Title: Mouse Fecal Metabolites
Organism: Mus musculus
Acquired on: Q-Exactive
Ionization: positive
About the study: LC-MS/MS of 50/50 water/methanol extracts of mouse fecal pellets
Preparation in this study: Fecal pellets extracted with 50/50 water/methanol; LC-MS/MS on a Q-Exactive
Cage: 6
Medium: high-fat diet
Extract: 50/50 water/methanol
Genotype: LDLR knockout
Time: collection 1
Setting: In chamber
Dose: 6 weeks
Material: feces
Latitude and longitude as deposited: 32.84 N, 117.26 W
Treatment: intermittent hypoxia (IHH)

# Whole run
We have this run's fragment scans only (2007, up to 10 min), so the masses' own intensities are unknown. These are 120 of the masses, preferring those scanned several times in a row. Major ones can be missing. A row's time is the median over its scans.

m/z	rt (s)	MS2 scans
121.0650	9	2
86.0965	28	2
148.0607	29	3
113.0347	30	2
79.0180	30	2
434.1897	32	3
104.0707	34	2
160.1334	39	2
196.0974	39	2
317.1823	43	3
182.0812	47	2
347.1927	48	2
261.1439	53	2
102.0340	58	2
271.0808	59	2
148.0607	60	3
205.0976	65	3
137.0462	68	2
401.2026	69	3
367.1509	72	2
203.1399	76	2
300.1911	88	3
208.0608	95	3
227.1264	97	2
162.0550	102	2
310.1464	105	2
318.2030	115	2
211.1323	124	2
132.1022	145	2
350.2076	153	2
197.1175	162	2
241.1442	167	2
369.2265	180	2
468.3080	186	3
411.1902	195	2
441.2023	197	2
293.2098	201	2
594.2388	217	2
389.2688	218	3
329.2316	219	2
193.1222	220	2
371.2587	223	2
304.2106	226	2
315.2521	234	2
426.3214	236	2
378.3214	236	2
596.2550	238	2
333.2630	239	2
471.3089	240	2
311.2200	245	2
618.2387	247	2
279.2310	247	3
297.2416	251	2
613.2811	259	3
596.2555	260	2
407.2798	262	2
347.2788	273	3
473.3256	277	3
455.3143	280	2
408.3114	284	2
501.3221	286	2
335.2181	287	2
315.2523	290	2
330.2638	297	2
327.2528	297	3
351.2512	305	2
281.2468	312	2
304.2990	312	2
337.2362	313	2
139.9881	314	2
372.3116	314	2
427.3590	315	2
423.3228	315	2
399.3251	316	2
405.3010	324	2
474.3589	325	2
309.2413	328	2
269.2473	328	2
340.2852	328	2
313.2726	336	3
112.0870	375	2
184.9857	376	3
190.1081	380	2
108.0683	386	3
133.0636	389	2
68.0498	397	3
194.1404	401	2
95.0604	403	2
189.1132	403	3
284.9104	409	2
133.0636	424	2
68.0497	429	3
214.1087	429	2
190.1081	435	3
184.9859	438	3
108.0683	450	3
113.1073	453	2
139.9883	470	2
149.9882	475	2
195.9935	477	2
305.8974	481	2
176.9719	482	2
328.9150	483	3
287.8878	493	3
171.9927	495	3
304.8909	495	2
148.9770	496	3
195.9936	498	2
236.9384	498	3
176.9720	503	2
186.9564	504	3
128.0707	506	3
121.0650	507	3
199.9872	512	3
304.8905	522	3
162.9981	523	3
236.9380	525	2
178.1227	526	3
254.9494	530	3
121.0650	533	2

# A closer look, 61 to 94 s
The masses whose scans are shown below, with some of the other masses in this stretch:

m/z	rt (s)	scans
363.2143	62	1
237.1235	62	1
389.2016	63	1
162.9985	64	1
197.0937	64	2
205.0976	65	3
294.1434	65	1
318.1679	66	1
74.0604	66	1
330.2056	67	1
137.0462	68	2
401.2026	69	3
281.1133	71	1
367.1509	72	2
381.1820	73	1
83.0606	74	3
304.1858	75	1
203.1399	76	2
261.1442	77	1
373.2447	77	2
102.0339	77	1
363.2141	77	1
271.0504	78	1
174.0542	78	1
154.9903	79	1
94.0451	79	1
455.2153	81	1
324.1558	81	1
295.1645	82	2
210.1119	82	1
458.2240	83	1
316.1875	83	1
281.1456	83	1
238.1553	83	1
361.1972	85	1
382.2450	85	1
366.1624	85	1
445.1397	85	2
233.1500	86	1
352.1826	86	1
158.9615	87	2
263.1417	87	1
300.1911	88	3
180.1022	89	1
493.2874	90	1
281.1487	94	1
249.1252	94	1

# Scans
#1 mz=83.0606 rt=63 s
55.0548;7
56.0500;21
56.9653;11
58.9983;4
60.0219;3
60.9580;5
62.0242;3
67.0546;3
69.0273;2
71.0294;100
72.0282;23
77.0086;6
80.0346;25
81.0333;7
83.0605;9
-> Best ion formula, uncertain: C4H7N2+. This spectrum alone may not be enough to confirm it. Much of the strong signal is not assigned to this ion.

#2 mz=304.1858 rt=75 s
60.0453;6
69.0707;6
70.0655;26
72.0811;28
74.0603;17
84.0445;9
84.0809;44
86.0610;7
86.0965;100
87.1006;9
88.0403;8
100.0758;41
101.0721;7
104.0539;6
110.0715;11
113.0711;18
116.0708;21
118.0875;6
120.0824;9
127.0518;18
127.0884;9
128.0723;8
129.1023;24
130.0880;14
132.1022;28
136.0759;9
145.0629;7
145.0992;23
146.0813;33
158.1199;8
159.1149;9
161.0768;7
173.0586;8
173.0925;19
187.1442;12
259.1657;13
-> C13H26N3O5+; most likely C13H25N3O5 as [M+H]+. No structure assigned. This scan alone may not settle the call. Confidence 0.90.
Peak formulas, by exact mass:
  259.1657 = C12H23N2O4+
  187.1442 = C9H19N2O2+
  173.0925 = C7H13N2O3+
  146.0813 = C6H12NO3+
  136.0759 = C8H10NO+
  132.1022 = C6H14NO2+
  129.1023 = C6H13N2O+
  118.0875 = C5H12NO2+
  116.0708 = C5H10NO2+
  113.0711 = C5H9N2O+
  110.0715 = C5H8N3+
  101.0721 = C4H9N2O+
  100.0758 = C5H10NO+
  88.0403 = C3H6NO2+
  86.0965 = C5H12N+
  86.0610 = C4H8NO+
  84.0809 = C5H10N+
  84.0445 = C4H6NO+
  74.0603 = C3H8NO+
  72.0811 = C4H10N+
  70.0655 = C4H8N+
  69.0707 = C5H9+
  60.0453 = C2H6NO+

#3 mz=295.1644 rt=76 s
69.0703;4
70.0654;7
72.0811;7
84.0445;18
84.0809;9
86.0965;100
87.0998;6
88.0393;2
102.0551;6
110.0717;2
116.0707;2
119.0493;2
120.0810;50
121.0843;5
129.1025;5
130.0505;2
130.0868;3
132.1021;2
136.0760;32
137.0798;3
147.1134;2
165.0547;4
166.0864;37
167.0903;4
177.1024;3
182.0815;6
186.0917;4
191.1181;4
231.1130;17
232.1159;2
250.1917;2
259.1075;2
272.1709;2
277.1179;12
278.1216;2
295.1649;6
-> [M+H]+ of C15H22N2O4; probably H-Tyr-Leu-OH, CC(C)CC(NC(=O)C(N)Cc1ccc(O)cc1)C(=O)O or a near isomer. Confidence 0.76. Class: Carboxylic acids and derivatives.
Peak formulas, by exact mass:
  295.1649 = C15H23N2O4+ (precursor)
  231.1130 = C13H15N2O2+
  182.0815 = C9H12NO3+
  166.0864 = C9H12NO2+
  136.0760 = C8H10NO+
  129.1025 = C6H13N2O+
  120.0810 = C8H10N+
  102.0551 = C4H8NO2+
  86.0965 = C5H12N+
  84.0809 = C5H10N+
  84.0445 = C4H6NO+
  72.0811 = C4H10N+
  70.0654 = C4H8N+
  69.0703 = C5H9+

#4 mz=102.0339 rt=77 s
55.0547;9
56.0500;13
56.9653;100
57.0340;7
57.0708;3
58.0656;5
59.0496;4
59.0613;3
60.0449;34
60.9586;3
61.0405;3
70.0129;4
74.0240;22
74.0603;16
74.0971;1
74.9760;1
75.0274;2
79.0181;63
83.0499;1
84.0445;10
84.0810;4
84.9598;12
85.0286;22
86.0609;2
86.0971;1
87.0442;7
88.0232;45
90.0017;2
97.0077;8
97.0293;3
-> Formula: undetermined. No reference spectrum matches.

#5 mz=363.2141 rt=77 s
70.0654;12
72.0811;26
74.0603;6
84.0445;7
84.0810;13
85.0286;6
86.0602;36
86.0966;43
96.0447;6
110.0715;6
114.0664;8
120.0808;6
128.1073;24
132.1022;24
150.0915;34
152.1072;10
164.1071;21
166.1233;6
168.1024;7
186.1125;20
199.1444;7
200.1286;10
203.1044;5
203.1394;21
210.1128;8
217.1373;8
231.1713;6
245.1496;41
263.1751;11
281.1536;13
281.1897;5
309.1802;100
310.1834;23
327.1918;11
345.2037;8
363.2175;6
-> C16H31N2O7+; most likely C16H30N2O7 as [M+H]+. No structure assigned. Confidence 0.84.
Peak formulas, by exact mass:
  345.2037 = C16H29N2O6+
  327.1918 = C16H27N2O5+
  309.1802 = C16H25N2O4+
  263.1751 = C15H23N2O2+
  245.1496 = C11H21N2O4+
  231.1713 = C11H23N2O3+
  203.1394 = C9H19N2O3+
  203.1044 = C8H15N2O4+
  200.1286 = C10H18NO3+
  199.1444 = C10H19N2O2+
  186.1125 = C9H16NO3+
  168.1024 = C9H14NO2+
  166.1233 = C10H16NO+
  164.1071 = C10H14NO+
  152.1072 = C9H14NO+
  150.0915 = C9H12NO+
  132.1022 = C6H14NO2+
  128.1073 = C7H14NO+
  120.0808 = C8H10N+
  96.0447 = C5H6NO+
  86.0966 = C5H12N+
  86.0602 = C4H8NO+
  85.0286 = C4H5O2+
  84.0810 = C5H10N+
  84.0445 = C4H6NO+
  74.0603 = C3H8NO+
  72.0811 = C4H10N+
  70.0654 = C4H8N+

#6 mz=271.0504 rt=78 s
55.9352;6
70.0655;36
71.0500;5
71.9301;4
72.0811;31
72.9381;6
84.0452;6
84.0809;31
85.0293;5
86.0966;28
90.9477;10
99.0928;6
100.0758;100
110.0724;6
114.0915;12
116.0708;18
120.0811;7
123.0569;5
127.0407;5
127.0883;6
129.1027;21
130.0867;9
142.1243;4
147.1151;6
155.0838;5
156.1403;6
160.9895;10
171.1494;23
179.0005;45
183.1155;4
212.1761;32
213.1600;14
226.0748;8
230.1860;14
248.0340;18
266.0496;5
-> Reads as iron adduct ion (FeC10H17NO4+). Confidence 0.81.

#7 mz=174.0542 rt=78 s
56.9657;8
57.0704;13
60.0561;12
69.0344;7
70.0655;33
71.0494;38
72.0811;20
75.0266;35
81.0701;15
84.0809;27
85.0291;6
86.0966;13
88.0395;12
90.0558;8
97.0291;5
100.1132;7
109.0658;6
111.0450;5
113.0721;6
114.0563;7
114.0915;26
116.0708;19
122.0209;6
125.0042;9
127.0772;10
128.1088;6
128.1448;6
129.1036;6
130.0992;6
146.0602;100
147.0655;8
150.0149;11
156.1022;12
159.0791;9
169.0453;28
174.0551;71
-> Best ion formula, uncertain: C10H8NO2+.

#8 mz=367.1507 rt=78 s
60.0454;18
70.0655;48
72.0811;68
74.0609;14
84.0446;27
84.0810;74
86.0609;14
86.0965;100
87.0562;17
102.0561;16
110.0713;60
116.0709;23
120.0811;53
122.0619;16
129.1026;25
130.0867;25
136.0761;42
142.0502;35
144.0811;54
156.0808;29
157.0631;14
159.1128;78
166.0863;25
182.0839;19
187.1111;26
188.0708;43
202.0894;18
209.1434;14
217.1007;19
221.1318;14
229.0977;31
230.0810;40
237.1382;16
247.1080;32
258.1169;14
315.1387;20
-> Best ion formula, uncertain: C17H23N2O7+. This scan alone may not settle the call. Confidence 0.71.
Peak formulas, by exact mass:
  247.1080 = C13H15N2O3+
  237.1382 = C16H17N2+
  230.0810 = C13H12NO3+
  229.0977 = C13H13N2O2+
  188.0708 = C11H10NO2+
  187.1111 = C13H15O+
  166.0863 = C9H12NO2+
  159.1128 = C7H15N2O2+
  156.0808 = C11H10N+
  144.0811 = C10H10N+
  142.0502 = C6H8NO3+
  136.0761 = C8H10NO+
  130.0867 = C6H12NO2+
  129.1026 = C6H13N2O+
  120.0811 = C8H10N+
  116.0709 = C5H10NO2+
  102.0561 = C4H8NO2+
  87.0562 = C3H7N2O+
  86.0965 = C5H12N+
  86.0609 = C4H8NO+
  84.0810 = C5H10N+
  84.0446 = C4H6NO+
  74.0609 = C3H8NO+
  72.0811 = C4H10N+
  70.0655 = C4H8N+
  60.0454 = C2H6NO+

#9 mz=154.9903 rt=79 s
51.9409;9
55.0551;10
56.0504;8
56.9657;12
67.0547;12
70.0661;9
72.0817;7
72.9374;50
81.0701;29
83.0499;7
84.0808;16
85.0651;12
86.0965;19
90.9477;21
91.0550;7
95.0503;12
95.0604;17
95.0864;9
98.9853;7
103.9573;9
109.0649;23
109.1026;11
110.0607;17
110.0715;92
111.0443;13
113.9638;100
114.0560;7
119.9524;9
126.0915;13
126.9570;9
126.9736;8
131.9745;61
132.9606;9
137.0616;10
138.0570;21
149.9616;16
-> Reads as iron adduct ion (FeC4H7N2O+). Confidence 0.95.

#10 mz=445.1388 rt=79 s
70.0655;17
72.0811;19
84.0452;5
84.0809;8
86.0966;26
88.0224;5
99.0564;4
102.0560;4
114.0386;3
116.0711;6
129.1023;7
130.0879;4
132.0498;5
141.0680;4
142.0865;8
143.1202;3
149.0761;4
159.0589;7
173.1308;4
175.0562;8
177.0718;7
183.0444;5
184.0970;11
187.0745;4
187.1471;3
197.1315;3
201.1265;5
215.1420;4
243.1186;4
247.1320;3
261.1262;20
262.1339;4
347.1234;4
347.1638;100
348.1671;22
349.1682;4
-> C15H30N2O9PS+; most likely C15H29N2O9PS as [M+H]+. No structure assigned. Confidence 0.89.
Peak formulas, by exact mass:
  347.1638 = C15H27N2O5S+
  201.1265 = C14H17O+
  184.0970 = C9H14NO3+
  177.0718 = C11H13S+
  175.0562 = C11H11S+
  159.0589 = C6H11N2OS+
  142.0865 = C7H12NO2+
  129.1023 = C6H13N2O+
  116.0711 = C5H10NO2+
  102.0560 = C4H8NO2+
  88.0224 = C3H6NS+
  86.0966 = C5H12N+
  84.0809 = C5H10N+
  84.0452 = C4H6NO+
  72.0811 = C4H10N+
  70.0655 = C4H8N+

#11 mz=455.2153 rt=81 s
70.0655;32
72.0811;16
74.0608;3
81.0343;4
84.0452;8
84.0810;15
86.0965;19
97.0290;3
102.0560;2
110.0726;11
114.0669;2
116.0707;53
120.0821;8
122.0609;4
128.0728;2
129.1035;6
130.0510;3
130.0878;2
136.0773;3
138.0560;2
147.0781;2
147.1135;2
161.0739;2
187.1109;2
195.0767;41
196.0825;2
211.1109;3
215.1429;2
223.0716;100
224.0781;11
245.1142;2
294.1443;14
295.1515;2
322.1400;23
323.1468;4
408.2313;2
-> Best ion formula, uncertain: C20H31N4O8+. This spectrum alone may not be enough to confirm it. Confidence 0.54.
Peak formulas, by exact mass:
  322.1400 = C15H20N3O5+
  294.1443 = C14H20N3O4+
  224.0781 = C7H14NO7+
  223.0716 = C10H11N2O4+
  195.0767 = C9H11N2O3+
  129.1035 = C6H13N2O+
  120.0821 = C8H10N+
  116.0707 = C5H10NO2+
  86.0965 = C5H12N+
  84.0810 = C5H10N+
  84.0452 = C4H6NO+
  72.0811 = C4H10N+
  70.0655 = C4H8N+

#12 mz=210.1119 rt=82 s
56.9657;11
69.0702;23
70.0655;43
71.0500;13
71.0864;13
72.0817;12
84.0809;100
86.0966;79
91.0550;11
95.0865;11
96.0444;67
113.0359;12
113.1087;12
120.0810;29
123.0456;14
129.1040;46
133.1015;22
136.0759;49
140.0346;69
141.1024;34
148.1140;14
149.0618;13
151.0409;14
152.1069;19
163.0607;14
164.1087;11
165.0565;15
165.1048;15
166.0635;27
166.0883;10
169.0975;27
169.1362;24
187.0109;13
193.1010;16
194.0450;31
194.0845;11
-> Tentative formulas, best first: C11H16NO3+ 0.82. If right, neutral C11H15NO3, [M+H]+. Assuming C11H16NO3+: fragments: 152.1069 C9H14NO+, 140.0346 C6H6NO3+, 136.0759 C8H10NO+, 133.1015 C10H13+, 123.0456 C7H7O2+, 120.0810 C8H10N+, 96.0444 C5H6NO+, 95.0865 C7H11+, 91.0550 C7H7+, 86.0966 C5H12N+, 84.0809 C5H10N+, 72.0817 C4H10N+, 71.0864 C5H11+, 71.0500 C4H7O+, 70.0655 C4H8N+, 69.0702 C5H9+. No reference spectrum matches.

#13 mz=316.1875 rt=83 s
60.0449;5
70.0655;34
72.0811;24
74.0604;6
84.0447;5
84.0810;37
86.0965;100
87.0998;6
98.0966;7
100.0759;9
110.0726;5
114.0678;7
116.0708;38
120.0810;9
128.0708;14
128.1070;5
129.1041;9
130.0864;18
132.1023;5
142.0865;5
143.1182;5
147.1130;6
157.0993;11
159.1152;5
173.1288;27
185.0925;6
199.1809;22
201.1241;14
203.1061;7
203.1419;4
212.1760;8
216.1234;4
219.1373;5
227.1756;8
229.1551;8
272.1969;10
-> C14H26N3O5+; most likely C14H25N3O5 as [M+H]+. No structure assigned. Confidence 0.95. Class: Carboxylic acids and derivatives.
Chance of each structure for C14H25N3O5 [M+H]+:
  Ser-Ile-Pro, CCC(C)C(NC(=O)C(N)CO)C(=O)N1CCCC1C(=O)O (17%)
  Ser-Leu-Pro, CC(C)CC(NC(=O)C(N)CO)C(=O)N1CCCC1C(=O)O (5%)
  Ile-Ser-Pro, CCC(C)C(N)C(=O)NC(CO)C(=O)N1CCCC1C(=O)O (5%)
  something else (73%)
Peak formulas, by exact mass:
  272.1969 = C13H26N3O3+
  229.1551 = C11H21N2O3+
  227.1756 = C12H23N2O2+
  216.1234 = C10H18NO4+
  212.1760 = C11H22N3O+
  203.1061 = C13H15O2+
  201.1241 = C9H17N2O3+
  199.1809 = C11H23N2O+
  185.0925 = C8H13N2O3+
  173.1288 = C8H17N2O2+
  147.1130 = C6H15N2O2+
  143.1182 = C7H15N2O+
  142.0865 = C7H12NO2+
  132.1023 = C6H14NO2+
  130.0864 = C6H12NO2+
  128.1070 = C7H14NO+
  128.0708 = C6H10NO2+
  120.0810 = C8H10N+
  116.0708 = C5H10NO2+
  100.0759 = C5H10NO+
  98.0966 = C6H12N+
  86.0965 = C5H12N+
  84.0810 = C5H10N+
  84.0447 = C4H6NO+
  74.0604 = C3H8NO+
  72.0811 = C4H10N+
  70.0655 = C4H8N+
  60.0449 = C2H6NO+

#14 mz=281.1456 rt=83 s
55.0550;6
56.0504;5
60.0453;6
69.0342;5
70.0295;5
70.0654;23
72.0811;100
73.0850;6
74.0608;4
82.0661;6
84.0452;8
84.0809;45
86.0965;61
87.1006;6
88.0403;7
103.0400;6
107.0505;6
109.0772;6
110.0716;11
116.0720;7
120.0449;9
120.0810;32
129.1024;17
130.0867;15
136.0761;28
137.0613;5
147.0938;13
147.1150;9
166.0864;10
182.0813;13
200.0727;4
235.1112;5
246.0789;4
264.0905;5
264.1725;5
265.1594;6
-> Small ions: 120.0810 C8H10N+, 116.0720 C5H10NO2+, 109.0772 C6H9N2+, 88.0403 C3H6NO2+, 86.0965 C5H12N+, 84.0809 C5H10N+, 84.0452 C4H6NO+, 82.0661 C5H8N+, 72.0811 C4H10N+, 70.0654 C4H8N+, 70.0295 C3H4NO+, 60.0453 C2H6NO+, 55.0550 C4H7+. Commonly read as 120.0810 (phenylalanine immonium), 86.0965 (leucine or isoleucine immonium), 84.0809 (lysine or pipecolate immonium), though other structures fit. Formula: undetermined. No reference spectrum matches.

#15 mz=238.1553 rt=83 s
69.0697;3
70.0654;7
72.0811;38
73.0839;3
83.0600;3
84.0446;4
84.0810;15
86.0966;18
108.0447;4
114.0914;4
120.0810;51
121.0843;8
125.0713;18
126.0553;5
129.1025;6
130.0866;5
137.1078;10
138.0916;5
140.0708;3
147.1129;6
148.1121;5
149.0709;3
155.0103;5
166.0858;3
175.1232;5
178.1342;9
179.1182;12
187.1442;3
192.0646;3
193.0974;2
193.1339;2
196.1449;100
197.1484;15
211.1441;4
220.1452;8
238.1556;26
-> C12H20N3O2+; most likely C12H19N3O2 as [M+H]+. No structure assigned. Confidence 0.77.
Peak formulas, by exact mass:
  238.1556 = C12H20N3O2+ (precursor)
  220.1452 = C12H18N3O+
  196.1449 = C10H18N3O+
  179.1182 = C10H15N2O+
  178.1342 = C10H16N3+
  175.1232 = C11H15N2+
  148.1121 = C10H14N+
  147.1129 = C6H15N2O2+
  138.0916 = C8H12NO+
  137.1078 = C8H13N2+
  130.0866 = C6H12NO2+
  129.1025 = C6H13N2O+
  126.0553 = C6H8NO2+
  125.0713 = C6H9N2O+
  120.0810 = C8H10N+
  86.0966 = C5H12N+
  84.0810 = C5H10N+
  72.0811 = C4H10N+
  70.0654 = C4H8N+

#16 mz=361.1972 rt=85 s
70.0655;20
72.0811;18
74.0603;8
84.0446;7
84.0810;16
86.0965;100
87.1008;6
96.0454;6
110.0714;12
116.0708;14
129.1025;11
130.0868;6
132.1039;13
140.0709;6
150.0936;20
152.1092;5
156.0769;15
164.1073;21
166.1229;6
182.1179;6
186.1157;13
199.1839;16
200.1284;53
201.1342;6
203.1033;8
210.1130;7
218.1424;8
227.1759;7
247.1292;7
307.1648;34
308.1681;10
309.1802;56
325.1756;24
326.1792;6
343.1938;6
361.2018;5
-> C16H29N2O7+; most likely C16H28N2O7 as [M+H]+. No structure assigned. Confidence 0.80.
Peak formulas, by exact mass:
  325.1756 = C16H25N2O5+
  307.1648 = C16H23N2O4+
  247.1292 = C10H19N2O5+
  227.1759 = C12H23N2O2+
  210.1130 = C11H16NO3+
  203.1033 = C8H15N2O4+
  200.1284 = C10H18NO3+
  182.1179 = C10H16NO2+
  166.1229 = C10H16NO+
  164.1073 = C10H14NO+
  140.0709 = C7H10NO2+
  130.0868 = C6H12NO2+
  129.1025 = C6H13N2O+
  116.0708 = C5H10NO2+
  96.0454 = C5H6NO+
  86.0965 = C5H12N+
  84.0810 = C5H10N+
  84.0446 = C4H6NO+
  74.0603 = C3H8NO+
  72.0811 = C4H10N+
  70.0655 = C4H8N+

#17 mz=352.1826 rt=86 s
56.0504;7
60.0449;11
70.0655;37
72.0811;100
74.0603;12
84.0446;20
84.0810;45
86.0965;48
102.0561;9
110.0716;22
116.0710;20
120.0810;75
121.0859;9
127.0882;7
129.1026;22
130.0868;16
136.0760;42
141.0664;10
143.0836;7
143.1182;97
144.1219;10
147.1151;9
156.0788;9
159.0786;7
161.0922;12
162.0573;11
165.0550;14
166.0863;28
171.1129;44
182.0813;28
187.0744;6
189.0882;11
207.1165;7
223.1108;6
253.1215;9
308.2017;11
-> Tentatively Ala-Val-Tyr, CC(N)C(=O)NC(C(=O)NC(Cc1ccc(O)cc1)C(=O)O)C(C)C or a related isomer (C17H25N3O5, [M+H]+). Confidence 0.51.
Peak formulas, by exact mass:
  223.1108 = C16H15O+
  207.1165 = C16H15+
  189.0882 = C7H13N2O4+
  182.0813 = C9H12NO3+
  171.1129 = C8H15N2O2+
  166.0863 = C9H12NO2+
  165.0550 = C9H9O3+
  161.0922 = C6H13N2O3+
  143.1182 = C7H15N2O+
  141.0664 = C6H9N2O2+
  136.0760 = C8H10NO+
  130.0868 = C6H12NO2+
  129.1026 = C6H13N2O+
  120.0810 = C8H10N+
  116.0710 = C5H10NO2+
  110.0716 = C5H8N3+
  102.0561 = C4H8NO2+
  86.0965 = C5H12N+
  84.0810 = C5H10N+
  84.0446 = C4H6NO+
  74.0603 = C3H8NO+
  72.0811 = C4H10N+
  70.0655 = C4H8N+
  60.0449 = C2H6NO+
  56.0504 = C3H6N+

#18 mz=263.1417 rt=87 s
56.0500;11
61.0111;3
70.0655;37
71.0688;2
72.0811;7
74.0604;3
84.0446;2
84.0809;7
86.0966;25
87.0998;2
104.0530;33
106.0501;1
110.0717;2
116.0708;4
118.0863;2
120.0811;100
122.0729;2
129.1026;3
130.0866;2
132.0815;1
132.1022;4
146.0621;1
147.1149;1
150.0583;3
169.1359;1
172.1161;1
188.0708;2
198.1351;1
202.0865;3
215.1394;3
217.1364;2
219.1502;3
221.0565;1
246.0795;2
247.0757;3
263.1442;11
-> C11H23N2O3S+; most likely C11H22N2O3S as [M+H]+. No structure assigned. Confidence 0.98. Class: Carboxylic acids and derivatives.
Peak formulas, by exact mass:
  263.1442 = C11H23N2O3S+ (precursor)
  120.0811 = C8H10N+
  104.0530 = C4H10NS+
  86.0966 = C5H12N+
  84.0809 = C5H10N+
  72.0811 = C4H10N+
  70.0655 = C4H8N+
  56.0500 = C3H6N+

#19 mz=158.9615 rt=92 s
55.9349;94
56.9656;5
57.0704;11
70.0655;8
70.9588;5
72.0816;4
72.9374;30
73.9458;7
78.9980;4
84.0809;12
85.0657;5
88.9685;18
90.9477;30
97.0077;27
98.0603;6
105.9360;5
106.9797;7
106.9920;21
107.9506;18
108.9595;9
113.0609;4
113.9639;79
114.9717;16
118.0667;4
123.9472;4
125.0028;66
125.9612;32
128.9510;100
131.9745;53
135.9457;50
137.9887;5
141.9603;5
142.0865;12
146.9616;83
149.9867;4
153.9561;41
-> Likely salt cluster ion. Confidence 0.80.

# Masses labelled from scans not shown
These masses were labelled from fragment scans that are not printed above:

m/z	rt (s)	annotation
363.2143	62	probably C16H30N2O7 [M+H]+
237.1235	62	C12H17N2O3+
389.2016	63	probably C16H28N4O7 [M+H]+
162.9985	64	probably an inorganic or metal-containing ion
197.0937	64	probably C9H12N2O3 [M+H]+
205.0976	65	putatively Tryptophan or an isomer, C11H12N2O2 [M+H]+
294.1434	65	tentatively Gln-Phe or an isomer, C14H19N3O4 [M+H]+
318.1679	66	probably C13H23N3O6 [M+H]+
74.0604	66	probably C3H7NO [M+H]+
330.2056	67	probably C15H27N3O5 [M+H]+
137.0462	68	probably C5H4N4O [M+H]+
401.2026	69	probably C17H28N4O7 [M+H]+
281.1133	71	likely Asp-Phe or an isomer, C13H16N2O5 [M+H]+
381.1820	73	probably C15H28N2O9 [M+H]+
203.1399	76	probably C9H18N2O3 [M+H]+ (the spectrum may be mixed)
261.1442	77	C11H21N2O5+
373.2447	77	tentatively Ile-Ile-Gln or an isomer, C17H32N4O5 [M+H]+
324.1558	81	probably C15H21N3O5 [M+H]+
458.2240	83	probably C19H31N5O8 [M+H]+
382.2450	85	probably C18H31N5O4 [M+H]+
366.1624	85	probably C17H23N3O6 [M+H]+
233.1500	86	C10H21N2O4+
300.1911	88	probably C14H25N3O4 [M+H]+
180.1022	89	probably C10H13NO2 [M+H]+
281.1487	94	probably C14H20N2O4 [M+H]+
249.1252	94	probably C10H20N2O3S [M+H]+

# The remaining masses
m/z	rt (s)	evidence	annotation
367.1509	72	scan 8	tentatively C17H23N2O7+
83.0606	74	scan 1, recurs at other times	tentatively C4H7N2+ (the spectrum may be mixed) (perhaps background, or a peak's tail)
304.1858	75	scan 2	probably C13H25N3O5 [M+H]+
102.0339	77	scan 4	unknown
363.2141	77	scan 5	probably C16H30N2O7 [M+H]+
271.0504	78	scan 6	probably an iron adduct ion
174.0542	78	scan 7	tentatively C10H8NO2+
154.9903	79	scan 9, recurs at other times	probably an iron adduct ion (perhaps background, or a peak's tail)
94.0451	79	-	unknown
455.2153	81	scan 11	tentatively C20H31N4O8+
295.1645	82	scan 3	likely H-Tyr-Leu-OH or an isomer, C15H22N2O4 [M+H]+
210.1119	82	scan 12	unknown
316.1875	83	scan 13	probably C14H25N3O5 [M+H]+
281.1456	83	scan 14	unknown
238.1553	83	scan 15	probably C12H19N3O2 [M+H]+
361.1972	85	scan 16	probably C16H28N2O7 [M+H]+
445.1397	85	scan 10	probably C15H29N2O9PS [M+H]+
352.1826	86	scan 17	tentatively Ala-Val-Tyr or an isomer, C17H25N3O5 [M+H]+
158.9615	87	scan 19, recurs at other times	probably a salt cluster ion (perhaps background, or a peak's tail)
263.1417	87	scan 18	probably C11H22N2O3S [M+H]+
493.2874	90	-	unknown